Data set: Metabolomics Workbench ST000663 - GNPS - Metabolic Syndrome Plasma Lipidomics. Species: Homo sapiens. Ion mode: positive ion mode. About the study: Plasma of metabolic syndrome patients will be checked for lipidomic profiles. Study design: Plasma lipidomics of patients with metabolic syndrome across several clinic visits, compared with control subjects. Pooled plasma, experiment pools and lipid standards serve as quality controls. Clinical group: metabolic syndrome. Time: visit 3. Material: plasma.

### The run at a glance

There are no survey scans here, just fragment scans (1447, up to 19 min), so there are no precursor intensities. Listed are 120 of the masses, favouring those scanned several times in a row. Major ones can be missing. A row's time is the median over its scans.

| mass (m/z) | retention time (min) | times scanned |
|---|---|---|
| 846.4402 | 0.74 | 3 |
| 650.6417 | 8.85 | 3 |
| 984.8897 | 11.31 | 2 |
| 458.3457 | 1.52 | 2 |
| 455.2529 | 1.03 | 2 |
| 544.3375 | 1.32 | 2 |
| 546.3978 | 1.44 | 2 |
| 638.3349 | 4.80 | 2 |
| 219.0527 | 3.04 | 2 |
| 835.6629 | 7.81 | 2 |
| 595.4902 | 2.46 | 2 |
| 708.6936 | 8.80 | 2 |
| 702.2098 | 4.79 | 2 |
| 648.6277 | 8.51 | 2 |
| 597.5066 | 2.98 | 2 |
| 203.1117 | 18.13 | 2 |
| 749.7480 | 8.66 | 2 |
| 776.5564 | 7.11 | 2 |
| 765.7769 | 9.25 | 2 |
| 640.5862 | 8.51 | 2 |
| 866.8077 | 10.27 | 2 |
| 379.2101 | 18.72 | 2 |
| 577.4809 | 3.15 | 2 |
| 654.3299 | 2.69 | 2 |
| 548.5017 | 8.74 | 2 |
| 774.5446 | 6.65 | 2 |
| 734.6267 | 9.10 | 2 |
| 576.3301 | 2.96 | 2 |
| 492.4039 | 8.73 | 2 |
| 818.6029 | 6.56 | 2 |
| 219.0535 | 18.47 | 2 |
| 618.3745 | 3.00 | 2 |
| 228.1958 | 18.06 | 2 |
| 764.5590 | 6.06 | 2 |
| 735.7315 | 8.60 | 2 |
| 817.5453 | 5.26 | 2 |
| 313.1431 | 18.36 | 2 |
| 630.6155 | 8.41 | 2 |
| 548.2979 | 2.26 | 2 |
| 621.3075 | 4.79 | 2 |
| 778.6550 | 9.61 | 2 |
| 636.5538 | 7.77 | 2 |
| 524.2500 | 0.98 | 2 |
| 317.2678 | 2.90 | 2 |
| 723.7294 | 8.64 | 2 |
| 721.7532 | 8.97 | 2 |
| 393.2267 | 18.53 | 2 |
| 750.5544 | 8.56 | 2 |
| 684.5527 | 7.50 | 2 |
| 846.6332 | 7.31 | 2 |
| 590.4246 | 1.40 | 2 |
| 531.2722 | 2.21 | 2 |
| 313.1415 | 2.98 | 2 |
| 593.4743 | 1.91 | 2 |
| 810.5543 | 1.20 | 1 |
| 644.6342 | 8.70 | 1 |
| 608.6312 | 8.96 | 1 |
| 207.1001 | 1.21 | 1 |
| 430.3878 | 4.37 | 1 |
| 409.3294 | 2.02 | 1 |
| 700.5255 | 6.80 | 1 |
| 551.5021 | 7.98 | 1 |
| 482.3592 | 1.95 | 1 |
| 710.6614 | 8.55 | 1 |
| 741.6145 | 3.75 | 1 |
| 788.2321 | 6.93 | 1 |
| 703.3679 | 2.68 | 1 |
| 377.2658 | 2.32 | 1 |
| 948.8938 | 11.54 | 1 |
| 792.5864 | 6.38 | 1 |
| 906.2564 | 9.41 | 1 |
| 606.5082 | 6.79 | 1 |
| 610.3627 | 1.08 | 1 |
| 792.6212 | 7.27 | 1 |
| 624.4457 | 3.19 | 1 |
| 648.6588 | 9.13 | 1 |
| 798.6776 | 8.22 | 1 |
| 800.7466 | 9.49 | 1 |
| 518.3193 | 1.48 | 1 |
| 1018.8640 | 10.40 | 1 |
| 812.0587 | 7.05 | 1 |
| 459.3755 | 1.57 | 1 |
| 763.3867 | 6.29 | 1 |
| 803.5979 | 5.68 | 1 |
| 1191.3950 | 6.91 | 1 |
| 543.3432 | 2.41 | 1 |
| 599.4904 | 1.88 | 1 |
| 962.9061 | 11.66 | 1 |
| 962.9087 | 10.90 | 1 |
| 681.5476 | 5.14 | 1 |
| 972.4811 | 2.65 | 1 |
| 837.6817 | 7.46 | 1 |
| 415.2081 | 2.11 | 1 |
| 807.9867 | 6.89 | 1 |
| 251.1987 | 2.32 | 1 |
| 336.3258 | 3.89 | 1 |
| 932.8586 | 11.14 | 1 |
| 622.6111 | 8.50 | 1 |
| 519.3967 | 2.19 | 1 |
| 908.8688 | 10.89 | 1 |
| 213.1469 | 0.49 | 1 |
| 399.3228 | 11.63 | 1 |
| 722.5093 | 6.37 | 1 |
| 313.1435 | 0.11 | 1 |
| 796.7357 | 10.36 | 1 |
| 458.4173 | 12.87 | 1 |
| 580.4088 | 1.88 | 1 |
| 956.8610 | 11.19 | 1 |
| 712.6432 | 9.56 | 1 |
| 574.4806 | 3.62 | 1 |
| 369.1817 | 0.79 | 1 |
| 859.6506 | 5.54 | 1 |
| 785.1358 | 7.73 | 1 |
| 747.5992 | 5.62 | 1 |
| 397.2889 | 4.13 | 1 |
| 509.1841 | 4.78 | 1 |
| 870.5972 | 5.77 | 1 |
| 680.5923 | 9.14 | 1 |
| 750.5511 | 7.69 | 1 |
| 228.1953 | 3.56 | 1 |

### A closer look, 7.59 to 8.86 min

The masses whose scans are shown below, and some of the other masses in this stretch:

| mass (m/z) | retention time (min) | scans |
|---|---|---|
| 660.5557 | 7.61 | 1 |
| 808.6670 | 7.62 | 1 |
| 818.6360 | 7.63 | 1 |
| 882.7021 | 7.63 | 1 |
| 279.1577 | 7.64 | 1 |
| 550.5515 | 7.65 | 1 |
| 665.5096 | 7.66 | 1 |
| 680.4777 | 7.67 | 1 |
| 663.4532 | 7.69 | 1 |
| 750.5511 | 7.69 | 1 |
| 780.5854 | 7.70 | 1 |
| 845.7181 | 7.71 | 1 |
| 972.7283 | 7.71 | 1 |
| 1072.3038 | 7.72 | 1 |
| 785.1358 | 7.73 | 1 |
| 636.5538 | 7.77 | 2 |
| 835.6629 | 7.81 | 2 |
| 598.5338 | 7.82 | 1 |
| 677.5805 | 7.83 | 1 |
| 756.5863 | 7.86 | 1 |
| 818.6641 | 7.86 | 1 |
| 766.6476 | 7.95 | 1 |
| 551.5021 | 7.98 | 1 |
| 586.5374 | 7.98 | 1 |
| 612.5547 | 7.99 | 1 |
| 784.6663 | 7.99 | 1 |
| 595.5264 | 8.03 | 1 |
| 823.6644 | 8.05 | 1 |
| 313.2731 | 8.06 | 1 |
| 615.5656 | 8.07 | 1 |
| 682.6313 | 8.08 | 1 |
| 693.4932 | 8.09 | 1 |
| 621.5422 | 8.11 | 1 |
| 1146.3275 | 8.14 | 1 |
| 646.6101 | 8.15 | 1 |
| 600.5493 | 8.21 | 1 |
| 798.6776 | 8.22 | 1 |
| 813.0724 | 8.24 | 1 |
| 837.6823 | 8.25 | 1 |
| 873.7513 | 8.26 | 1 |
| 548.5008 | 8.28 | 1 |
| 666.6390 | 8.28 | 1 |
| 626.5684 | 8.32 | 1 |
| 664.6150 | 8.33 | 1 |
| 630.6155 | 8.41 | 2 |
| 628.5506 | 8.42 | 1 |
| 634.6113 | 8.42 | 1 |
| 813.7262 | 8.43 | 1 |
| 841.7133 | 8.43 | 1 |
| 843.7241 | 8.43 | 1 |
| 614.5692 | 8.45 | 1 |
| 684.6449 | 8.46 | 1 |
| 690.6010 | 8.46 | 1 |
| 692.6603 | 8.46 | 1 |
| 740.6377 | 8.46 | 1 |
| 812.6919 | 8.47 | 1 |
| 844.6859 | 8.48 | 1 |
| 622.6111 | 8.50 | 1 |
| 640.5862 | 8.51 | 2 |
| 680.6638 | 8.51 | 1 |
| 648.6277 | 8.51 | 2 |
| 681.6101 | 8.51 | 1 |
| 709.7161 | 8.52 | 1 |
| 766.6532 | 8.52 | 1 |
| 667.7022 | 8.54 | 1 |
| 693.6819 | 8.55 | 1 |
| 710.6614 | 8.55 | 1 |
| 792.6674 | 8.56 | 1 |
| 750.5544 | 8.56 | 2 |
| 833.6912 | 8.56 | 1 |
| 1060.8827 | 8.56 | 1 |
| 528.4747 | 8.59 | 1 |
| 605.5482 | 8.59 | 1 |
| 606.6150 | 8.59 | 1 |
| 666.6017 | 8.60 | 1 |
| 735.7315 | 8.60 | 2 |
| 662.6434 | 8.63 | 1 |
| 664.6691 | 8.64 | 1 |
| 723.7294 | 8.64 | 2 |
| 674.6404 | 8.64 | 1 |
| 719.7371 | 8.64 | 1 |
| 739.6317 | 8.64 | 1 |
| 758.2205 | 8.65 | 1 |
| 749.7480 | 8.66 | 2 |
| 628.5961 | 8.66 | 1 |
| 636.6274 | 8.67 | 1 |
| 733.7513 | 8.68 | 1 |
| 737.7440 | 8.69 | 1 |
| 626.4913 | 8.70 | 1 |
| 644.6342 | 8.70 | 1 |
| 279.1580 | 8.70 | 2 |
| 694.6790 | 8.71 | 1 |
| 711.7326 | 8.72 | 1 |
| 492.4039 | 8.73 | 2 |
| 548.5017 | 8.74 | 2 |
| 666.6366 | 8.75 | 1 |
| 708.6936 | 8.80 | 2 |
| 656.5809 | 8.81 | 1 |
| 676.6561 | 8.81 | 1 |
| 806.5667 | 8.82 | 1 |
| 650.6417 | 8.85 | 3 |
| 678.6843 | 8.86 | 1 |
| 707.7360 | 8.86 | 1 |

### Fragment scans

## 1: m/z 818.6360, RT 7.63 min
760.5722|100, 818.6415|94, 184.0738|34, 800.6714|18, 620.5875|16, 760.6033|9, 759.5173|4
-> Best ion formula, uncertain: C47H90NNaO6P+. Another ion of the same compound would help confirm this. Confidence 0.82.
Assigned peaks: 818.6415 = C47H90NNaO6P+ (precursor); 760.5722 = C44H82NaO6P+•

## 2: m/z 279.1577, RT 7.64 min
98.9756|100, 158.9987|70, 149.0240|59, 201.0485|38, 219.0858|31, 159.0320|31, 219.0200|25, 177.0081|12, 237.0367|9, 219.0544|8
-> Probably not a sample metabolite as such: calcium adduct ion, CaC10H27N2O4+. Confidence 0.73.

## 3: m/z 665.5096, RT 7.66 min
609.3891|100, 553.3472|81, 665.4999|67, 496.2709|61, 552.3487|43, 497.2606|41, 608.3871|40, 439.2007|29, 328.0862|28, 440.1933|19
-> Ion formula C41H70NaO5+; adduct and structure open. Another ion of the same compound would help confirm this.

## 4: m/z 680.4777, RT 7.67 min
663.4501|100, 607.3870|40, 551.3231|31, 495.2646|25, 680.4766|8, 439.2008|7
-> Likely Tris(2,4-di-tert-butylphenyl)phosphate, CC(C)(C)c1ccc(OP(=O)(Oc2ccc(C(C)(C)C)cc2C(C)(C)C)Oc2ccc(C(C)(C)C)cc2C(C)(C)C)c(C(C)(C)C)c1 or a close isomer (C42H63O4P, [M+NH4]+). Confidence 0.78. Likely class: Organic phosphoric acids and derivatives.
Candidates for C42H63O4P [M+NH4]+, with the chance of each: Tris(2,4-di-tert-butylphenyl)phosphate, CC(C)(C)c1ccc(OP(=O)(Oc2ccc(C(C)(C)C)cc2C(C)(C)C)Oc2ccc(C(C)(C)C)cc2C(C)(C)C)c(C(C)(C)C)c1: 0.39; tris(3,5-ditert-butylphenyl) phosphate, CC(C)(C)c1cc(OP(=O)(Oc2cc(C(C)(C)C)cc(C(C)(C)C)c2)Oc2cc(C(C)(C)C)cc(C(C)(C)C)c2)cc(C(C)(C)C)c1: 0.04; none of these: 0.57
Assigned peaks: 680.4766 = C42H67NO4P+ (precursor); 663.4501 = C42H64O4P+ (NH3 lost); 607.3870 = C38H56O4P+ (C4H11N lost); 495.2646 = C30H40O4P+; 439.2008 = C26H32O4P+

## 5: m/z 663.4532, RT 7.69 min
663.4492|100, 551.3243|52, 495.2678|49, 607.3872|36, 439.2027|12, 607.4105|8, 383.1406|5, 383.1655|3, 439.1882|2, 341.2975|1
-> Appears at about the same time as scan 4, and together they fit one molecule, C42H63O4P, as [M+NH4]+ there and [M+H]+ here. Level 2: Tris(2,4-di-tert-butylphenyl)phosphate | C42H63O4P | [M+H]+ | CC(C)(C)c1ccc(OP(=O)(Oc2ccc(C(C)(C)C)cc2C(C)(C)C)Oc2ccc(C(C)(C)C)cc2C(C)(C)C)c(C(C)(C)C)c1. Compound class: Organic phosphoric acids and derivatives.
Assigned peaks: 663.4492 = C42H64O4P+ (precursor); 607.3872 = C38H56O4P+ (C4H8 lost); 495.2678 = C30H40O4P+; 439.2027 = C26H32O4P+; 383.1406 = C22H24O4P+

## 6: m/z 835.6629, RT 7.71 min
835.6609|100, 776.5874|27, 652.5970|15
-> Ion C47H93N2NaO6P+, likely [M+Na]+ of C47H93N2O6P; structure open. Confidence 0.75.
Assigned peaks: 835.6609 = C47H93N2NaO6P+ (precursor); 776.5874 = C44H84NNaO6P+ (C3H9N lost)

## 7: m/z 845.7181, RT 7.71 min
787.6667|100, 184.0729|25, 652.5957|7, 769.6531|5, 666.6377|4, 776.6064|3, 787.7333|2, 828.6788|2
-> Tentatively the lipid HexCer 42:1;O3 (C48H93NO9, [M+NH4]+). Confidence 0.58.
Assigned peaks: 787.6667 = C46H91O9+ (C2H6N2 lost); 769.6531 = C46H89O8+ (C2H8N2O lost); 666.6377 = C42H84NO4+

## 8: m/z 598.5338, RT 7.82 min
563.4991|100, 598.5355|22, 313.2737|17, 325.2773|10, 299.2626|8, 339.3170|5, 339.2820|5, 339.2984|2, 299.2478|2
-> Ion formula C36H72NO5+; adduct and structure open.

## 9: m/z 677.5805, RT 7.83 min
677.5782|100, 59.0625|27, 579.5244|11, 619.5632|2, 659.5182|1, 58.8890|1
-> Ion formula C41H77N2O5+; adduct and structure open. Another ion of the same compound would help confirm this.

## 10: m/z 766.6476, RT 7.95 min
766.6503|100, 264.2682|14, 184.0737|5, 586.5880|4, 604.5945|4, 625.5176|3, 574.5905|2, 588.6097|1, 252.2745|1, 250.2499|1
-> Precursor loses C6H10O5 to 604.5945, C6H12O6 to 586.5880.

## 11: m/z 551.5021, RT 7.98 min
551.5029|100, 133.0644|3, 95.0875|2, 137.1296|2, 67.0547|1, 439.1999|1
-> Best ion formula, uncertain: C35H67O4+. This scan alone may not settle the call.

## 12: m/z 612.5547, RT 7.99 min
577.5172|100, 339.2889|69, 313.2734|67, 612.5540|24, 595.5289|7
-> Fragments are those of a diacylglycerol. Mass fits DG 16:0_18:1, C37H70O5, as [M+NH4]+. Chain lengths come from the fragments; sn-positions and double-bond positions are open.
Assigned peaks: 612.5540 = C37H74NO5+ (precursor); 595.5289 = C37H71O5+ (NH3 lost); 577.5172 = C37H69O4+ (H2O + NH3 lost); 339.2889 = C21H39O3+; 313.2734 = C19H37O3+

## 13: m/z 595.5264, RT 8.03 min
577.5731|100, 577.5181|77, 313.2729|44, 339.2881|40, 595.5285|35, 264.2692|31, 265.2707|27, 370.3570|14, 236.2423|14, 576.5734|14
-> Comes out with scan 12, and the two masses fit one molecule, C37H70O5, as [M+NH4]+ there and [M+H]+ here. So this ion is probably C37H71O5+.

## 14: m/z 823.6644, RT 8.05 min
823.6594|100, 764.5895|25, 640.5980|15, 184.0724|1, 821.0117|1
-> Ion C46H93N2NaO6P+, likely [M+Na]+ of C46H93N2O6P; structure open. Confidence 0.87.
Assigned peaks: 823.6594 = C46H93N2NaO6P+ (precursor); 764.5895 = C43H84NNaO6P+ (C3H9N lost)

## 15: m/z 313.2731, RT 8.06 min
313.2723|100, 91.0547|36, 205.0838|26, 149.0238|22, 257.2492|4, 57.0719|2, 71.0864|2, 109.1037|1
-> Tentatively the lipid MG 16:0 (C19H38O4, [M+H-H2O]+).

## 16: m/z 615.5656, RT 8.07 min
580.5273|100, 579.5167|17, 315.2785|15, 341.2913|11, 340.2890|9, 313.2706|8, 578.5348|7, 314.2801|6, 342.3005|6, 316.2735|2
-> Ranked ion formulas (unconfirmed): C36H75N2O5+ 0.29.

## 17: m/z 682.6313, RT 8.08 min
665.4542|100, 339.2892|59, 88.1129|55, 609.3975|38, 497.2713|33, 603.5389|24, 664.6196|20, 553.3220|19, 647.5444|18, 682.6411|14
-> Best ion formula, uncertain: C42H84NO5+. This scan alone may not settle the call.

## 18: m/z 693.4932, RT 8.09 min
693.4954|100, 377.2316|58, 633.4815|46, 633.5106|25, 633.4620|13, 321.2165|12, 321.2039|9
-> Ranked ion formulas (unconfirmed): C39H70N2O6P+ 0.11.

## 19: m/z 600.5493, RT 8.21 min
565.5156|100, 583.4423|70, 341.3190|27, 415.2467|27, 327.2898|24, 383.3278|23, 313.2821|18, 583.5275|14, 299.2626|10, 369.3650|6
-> Best ion formula, uncertain: C36H74NO5+. This scan alone may not settle the call.

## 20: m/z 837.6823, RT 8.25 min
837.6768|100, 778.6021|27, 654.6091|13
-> Ion formula C47H95N2NaO6P+; adduct and structure open. This scan alone may not settle the call.

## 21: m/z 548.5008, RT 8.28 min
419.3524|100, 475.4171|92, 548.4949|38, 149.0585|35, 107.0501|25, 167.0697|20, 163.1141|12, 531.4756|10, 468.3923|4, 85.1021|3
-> Tentatively Irganox 1076, CCCCCCCCCCCCCCCCCCOC(=O)CCc1cc(C(C)(C)C)c(O)c(C(C)(C)C)c1 or a related isomer (C35H62O3, [M+NH4]+). Confidence 0.62. Likely class: Fatty Acyls.
Assigned peaks: 531.4756 = C35H63O3+ (NH3 lost); 475.4171 = C31H55O3+ (C4H11N lost); 419.3524 = C27H47O3+; 167.0697 = C9H11O3+; 107.0501 = C7H7O+

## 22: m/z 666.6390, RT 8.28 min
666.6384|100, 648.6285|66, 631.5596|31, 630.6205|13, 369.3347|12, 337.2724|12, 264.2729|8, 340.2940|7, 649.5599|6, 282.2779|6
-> Ion C42H84NO4+, likely [M+H]+ of C42H83NO4; structure open. Confidence 0.88.
Assigned peaks: 666.6384 = C42H84NO4+ (precursor); 648.6285 = C42H82NO3+ (H2O lost); 630.6205 = C42H80NO2+ (2 H2O lost); 369.3347 = C23H45O3+; 337.2724 = C21H37O3+; 282.2779 = C18H36NO+

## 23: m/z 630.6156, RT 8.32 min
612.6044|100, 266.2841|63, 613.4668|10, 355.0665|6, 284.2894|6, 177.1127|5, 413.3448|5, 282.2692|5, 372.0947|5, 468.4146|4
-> Tentatively N-(3-hydroxyoctadec-4-en-2-yl)tetracosa-2,4-dienamide, CCCCCCCCCCCCCC=CC(O)C(C)NC(=O)C=CC=CCCCCCCCCCCCCCCCCCCC or a related isomer (C42H79NO2, [M+H]+). Confidence 0.68.
Assigned peaks: 612.6044 = C42H78NO+ (H2O lost); 266.2841 = C18H36N+

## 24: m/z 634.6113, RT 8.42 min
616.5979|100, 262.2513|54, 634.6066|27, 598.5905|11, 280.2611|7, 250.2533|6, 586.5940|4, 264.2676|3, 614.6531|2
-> Ion formula C41H80NO3+; adduct and structure open.

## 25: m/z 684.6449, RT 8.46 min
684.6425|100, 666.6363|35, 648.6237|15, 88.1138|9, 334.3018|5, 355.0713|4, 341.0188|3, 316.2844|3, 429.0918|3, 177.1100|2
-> Precursor loses H2O to 666.6363, 2 H2O to 648.6237.

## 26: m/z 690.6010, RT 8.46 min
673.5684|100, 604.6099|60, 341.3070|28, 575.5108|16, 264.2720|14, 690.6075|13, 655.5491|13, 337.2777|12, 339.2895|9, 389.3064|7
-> Ion formula C43H80NO5+; adduct and structure open. This scan alone may not settle the call.

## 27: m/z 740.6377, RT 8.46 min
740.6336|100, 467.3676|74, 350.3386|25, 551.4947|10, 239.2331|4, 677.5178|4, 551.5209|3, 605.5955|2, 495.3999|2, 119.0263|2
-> Best ion formula, uncertain: C44H86NO7+. This scan alone may not settle the call.

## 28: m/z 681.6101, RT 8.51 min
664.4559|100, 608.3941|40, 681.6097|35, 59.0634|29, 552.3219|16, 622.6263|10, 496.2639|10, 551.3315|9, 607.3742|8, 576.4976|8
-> Best ion formula, uncertain: C41H81N2O5+. Another ion of the same compound would help confirm this. Some main peaks are unassigned, so the spectrum may be mixed.

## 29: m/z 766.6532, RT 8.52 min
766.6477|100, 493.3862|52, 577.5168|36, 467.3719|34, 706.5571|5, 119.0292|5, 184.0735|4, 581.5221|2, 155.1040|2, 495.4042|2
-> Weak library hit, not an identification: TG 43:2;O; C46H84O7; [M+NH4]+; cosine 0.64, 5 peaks. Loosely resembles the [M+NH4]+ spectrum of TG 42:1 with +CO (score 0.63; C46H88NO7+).

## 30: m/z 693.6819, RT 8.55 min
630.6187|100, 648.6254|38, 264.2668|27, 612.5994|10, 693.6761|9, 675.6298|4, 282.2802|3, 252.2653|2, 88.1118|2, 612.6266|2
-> Reads as inorganic or metal-containing ion. Confidence 0.80.

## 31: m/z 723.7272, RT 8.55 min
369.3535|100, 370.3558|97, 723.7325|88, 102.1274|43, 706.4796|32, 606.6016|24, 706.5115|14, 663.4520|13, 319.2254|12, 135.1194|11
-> By mass alone: 102.1274 C6H16N+. Ranked ion formulas (unconfirmed): C46H95N2O3+ 0.26.

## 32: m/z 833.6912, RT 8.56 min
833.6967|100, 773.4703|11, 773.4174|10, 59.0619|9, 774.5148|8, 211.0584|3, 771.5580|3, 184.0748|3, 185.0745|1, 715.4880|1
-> Best ion formula, uncertain: C50H93N2O7+. Another ion of the same compound would help confirm this.

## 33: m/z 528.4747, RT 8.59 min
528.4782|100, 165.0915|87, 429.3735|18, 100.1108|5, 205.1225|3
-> Best ion formula, uncertain: C35H62NO2+. Confidence 0.75.
Assigned peaks: 528.4782 = C35H62NO2+ (precursor); 429.3735 = C29H49O2+ (C6H13N lost); 165.0915 = C10H13O2+

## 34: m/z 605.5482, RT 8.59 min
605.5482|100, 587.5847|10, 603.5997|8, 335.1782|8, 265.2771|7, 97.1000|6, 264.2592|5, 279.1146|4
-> Best ion formula, uncertain: C39H73O4+. Another ion of the same compound would help confirm this.

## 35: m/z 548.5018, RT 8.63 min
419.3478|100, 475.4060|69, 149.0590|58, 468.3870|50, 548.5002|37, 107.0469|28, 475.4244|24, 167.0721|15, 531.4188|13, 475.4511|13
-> Ion formula C35H66NO3+; adduct and structure open. This scan alone may not settle the call.

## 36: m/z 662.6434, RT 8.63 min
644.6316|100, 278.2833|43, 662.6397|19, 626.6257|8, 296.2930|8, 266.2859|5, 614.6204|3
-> Tentatively the lipid Cer 43:2;O2 (C43H83NO3, [M+H]+). Confidence 0.59.
Assigned peaks: 662.6397 = C43H84NO3+ (precursor); 644.6316 = C43H82NO2+ (H2O lost); 626.6257 = C43H80NO+ (2 H2O lost); 296.2930 = C19H38NO+; 278.2833 = C19H36N+; 266.2859 = C18H36N+

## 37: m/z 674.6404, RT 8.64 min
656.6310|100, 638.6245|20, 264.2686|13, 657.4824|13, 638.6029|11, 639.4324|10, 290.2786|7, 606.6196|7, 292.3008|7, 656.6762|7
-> Tentatively the lipid Cer 44:3;O2 (C44H83NO3, [M+H]+). This scan alone may not settle the call. Confidence 0.50.
Assigned peaks: 656.6310 = C44H82NO2+ (H2O lost); 638.6245 = C44H80NO+ (2 H2O lost); 638.6029 = C44H78O2+•; 606.6196 = C40H80NO2+ (C4H4O lost); 292.3008 = C20H38N+; 264.2686 = C18H34N+

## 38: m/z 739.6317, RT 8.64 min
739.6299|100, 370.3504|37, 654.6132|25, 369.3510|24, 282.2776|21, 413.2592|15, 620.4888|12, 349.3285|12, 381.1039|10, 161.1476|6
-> Best ion formula, uncertain: C47H83N2O4+. Another ion of the same compound would help confirm this.

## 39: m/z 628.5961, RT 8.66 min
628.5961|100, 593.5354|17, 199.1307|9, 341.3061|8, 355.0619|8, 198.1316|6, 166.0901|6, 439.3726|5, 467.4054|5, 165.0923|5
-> Ion formula C40H79NNaO2+; adduct and structure open. Another ion of the same compound would help confirm this.

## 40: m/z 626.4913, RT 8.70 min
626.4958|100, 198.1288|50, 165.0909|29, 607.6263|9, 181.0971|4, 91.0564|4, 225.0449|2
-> Best ion formula, uncertain: C43H64NO2+. Confidence 0.63.
Candidates for C43H63NO2 [M+H]+, with the chance of each: Cc1c(C)c2c(c(CN(Cc3ccccc3)Cc3ccccc3)c1O)CCC(C)(CCCC(C)CCCC(C)CCCC(C)C)O2 (in silico): 0.20; none of these: 0.80
Assigned peaks: 626.4958 = C43H64NO2+ (precursor); 198.1288 = C14H16N+; 165.0909 = C10H13O2+

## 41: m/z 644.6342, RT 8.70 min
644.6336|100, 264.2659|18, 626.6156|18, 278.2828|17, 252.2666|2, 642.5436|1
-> Elutes with scan 36, and the two masses fit one molecule, C43H83NO3, as [M+H]+ there and [M+H-H2O]+ here. So this ion is probably C43H82NO2+.

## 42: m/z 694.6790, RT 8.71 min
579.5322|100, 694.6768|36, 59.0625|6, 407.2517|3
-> Reads as inorganic or metal-containing ion. Confidence 0.80.

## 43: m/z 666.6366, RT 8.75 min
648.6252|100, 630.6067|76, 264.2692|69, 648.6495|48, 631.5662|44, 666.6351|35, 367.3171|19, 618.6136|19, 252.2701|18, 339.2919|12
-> Best ion formula, uncertain: C42H84NO4+. This scan alone may not settle the call.

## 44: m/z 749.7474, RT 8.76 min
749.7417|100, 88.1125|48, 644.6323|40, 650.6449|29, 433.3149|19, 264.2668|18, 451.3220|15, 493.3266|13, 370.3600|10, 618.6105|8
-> Best ion formula, uncertain: C48H97N2O3+. This scan alone may not settle the call.

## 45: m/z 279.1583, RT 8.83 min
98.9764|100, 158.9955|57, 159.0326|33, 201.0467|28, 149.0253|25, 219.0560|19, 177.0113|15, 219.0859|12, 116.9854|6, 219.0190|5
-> Probably not a sample metabolite as such: calcium adduct ion, CaC10H27N2O4+. Confidence 0.73.

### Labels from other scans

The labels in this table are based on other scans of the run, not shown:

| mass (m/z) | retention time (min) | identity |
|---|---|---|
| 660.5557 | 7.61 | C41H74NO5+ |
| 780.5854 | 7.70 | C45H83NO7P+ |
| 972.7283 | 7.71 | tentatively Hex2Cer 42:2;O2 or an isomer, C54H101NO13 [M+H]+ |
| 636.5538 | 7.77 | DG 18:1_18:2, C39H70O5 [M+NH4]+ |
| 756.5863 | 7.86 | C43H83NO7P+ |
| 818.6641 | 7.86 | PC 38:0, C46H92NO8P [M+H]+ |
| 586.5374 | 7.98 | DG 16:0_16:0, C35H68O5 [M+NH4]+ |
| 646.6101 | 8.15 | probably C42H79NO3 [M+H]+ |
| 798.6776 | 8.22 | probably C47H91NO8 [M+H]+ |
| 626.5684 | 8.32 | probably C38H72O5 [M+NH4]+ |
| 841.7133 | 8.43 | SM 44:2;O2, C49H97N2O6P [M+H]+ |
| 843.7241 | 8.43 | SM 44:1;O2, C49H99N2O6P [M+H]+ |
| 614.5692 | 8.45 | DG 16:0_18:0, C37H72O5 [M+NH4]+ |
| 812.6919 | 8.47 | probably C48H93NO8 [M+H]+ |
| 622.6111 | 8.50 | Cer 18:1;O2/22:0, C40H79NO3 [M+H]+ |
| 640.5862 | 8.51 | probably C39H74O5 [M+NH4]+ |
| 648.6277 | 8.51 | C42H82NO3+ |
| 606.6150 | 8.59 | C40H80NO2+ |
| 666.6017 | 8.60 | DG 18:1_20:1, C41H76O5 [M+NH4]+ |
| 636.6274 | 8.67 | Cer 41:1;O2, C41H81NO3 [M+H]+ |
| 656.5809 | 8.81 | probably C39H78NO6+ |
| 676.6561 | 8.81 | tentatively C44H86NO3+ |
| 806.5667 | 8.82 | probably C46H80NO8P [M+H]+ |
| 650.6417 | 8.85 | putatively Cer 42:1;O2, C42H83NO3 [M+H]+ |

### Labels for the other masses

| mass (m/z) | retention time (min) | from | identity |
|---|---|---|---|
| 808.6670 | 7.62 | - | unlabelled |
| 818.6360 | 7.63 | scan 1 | tentatively C47H90NNaO6P+ |
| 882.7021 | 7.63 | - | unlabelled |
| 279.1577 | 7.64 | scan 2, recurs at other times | probably a calcium adduct ion (perhaps background, or a peak's tail) |
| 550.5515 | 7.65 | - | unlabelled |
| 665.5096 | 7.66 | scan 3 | probably C41H70NaO5+ |
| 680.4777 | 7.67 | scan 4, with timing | probably [M+NH4]+ of the molecule that gives 663.4532 (putatively Tris(2,4-di-tert-butylphenyl)phosphate), usually a lab contaminant |
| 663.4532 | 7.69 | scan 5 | putatively Tris(2,4-di-tert-butylphenyl)phosphate, C42H63O4P [M+H]+, usually a lab contaminant |
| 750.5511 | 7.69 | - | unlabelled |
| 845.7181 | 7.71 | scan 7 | tentatively HexCer 42:1;O3, C48H93NO9 [M+NH4]+ |
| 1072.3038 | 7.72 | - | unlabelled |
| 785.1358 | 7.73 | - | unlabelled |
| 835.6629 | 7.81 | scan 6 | probably C47H93N2O6P [M+Na]+ |
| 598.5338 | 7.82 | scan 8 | probably C36H72NO5+ |
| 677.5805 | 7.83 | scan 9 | probably C41H77N2O5+ |
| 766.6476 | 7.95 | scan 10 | unlabelled |
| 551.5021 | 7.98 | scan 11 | tentatively C35H67O4+ |
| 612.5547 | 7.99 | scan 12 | DG 16:0_18:1, C37H70O5 [M+NH4]+ |
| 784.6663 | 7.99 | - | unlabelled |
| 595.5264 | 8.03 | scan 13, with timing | probably [M+H]+ of the molecule that gives 612.5547 (DG 16:0_18:1) |
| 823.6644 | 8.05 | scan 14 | probably C46H93N2O6P [M+Na]+ |
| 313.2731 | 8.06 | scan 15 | tentatively MG 16:0, C19H38O4 [M+H-H2O]+ |
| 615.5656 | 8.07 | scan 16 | unlabelled |
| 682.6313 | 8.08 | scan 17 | tentatively C42H84NO5+ |
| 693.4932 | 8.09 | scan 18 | unlabelled |
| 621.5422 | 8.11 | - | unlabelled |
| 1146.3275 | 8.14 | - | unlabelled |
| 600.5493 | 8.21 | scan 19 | tentatively C36H74NO5+ |
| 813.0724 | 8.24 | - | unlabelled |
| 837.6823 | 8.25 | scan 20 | probably C47H95N2NaO6P+ |
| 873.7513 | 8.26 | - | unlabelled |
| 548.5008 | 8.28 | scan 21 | tentatively Irganox 1076 or an isomer, C35H62O3 [M+NH4]+, usually a lab contaminant |
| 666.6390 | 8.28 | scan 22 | probably C42H83NO4 [M+H]+ |
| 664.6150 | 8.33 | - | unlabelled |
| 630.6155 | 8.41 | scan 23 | tentatively N-(3-hydroxyoctadec-4-en-2-yl)tetracosa-2,4-dienamide or an isomer, C42H79NO2 [M+H]+ |
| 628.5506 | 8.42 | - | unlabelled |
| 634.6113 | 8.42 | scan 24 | probably C41H80NO3+ |
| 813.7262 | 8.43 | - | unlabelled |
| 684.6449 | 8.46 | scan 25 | unlabelled |
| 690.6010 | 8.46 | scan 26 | probably C43H80NO5+ |
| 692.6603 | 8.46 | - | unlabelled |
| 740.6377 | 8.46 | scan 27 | tentatively C44H86NO7+ |
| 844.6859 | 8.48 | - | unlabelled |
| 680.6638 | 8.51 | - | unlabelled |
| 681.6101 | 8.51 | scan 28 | tentatively C41H81N2O5+ (the spectrum may be mixed) |
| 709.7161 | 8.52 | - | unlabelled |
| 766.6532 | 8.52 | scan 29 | unlabelled |
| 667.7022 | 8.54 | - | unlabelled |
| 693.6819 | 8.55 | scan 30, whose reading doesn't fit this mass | unlabelled |
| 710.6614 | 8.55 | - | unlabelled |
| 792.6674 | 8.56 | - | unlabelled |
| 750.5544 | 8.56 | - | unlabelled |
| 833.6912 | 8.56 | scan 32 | tentatively C50H93N2O7+ |
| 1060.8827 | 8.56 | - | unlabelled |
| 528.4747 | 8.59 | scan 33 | tentatively C35H62NO2+ |
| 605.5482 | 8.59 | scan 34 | tentatively C39H73O4+ |
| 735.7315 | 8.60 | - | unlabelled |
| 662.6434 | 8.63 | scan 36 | tentatively Cer 43:2;O2, C43H83NO3 [M+H]+ |
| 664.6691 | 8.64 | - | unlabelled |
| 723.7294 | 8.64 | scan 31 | unlabelled |
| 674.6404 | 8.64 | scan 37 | tentatively Cer 44:3;O2, C44H83NO3 [M+H]+ |
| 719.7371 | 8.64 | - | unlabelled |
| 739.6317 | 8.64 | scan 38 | tentatively C47H83N2O4+ |
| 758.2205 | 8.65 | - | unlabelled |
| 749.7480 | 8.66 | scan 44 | tentatively C48H97N2O3+ |
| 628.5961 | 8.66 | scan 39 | probably C40H79NNaO2+ |
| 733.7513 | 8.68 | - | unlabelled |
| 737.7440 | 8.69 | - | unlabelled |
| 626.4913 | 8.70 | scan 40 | tentatively C43H64NO2+ |
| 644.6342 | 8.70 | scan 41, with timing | probably [M+H-H2O]+ of the molecule that gives 662.6434 (tentatively Cer 43:2;O2) |
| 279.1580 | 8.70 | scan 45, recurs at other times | probably a calcium adduct ion (perhaps background, or a peak's tail) |
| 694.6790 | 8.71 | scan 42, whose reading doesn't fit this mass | unlabelled |
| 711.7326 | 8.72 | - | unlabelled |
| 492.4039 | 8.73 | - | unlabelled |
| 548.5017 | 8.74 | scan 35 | probably C35H66NO3+ |
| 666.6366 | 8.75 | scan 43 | tentatively C42H84NO4+ |
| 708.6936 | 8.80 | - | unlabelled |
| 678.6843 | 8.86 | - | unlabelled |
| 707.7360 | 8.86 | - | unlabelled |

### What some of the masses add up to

- At 7.69 min, 2 masses probably come from one molecule, putatively Tris(2,4-di-tert-butylphenyl)phosphate (C42H63O4P), usually a lab contaminant: 663.4532 [M+H]+ and 680.4777 [M+NH4]+.
- At 7.99 min, 2 masses probably come from one molecule, DG 16:0_18:1 (C37H70O5): 612.5547 [M+NH4]+ and 595.5264 [M+H]+.
- At 8.63 min, 2 masses probably come from one molecule, tentatively Cer 43:2;O2 (C43H83NO3): 662.6434 [M+H]+ and 644.6342 [M+H-H2O]+.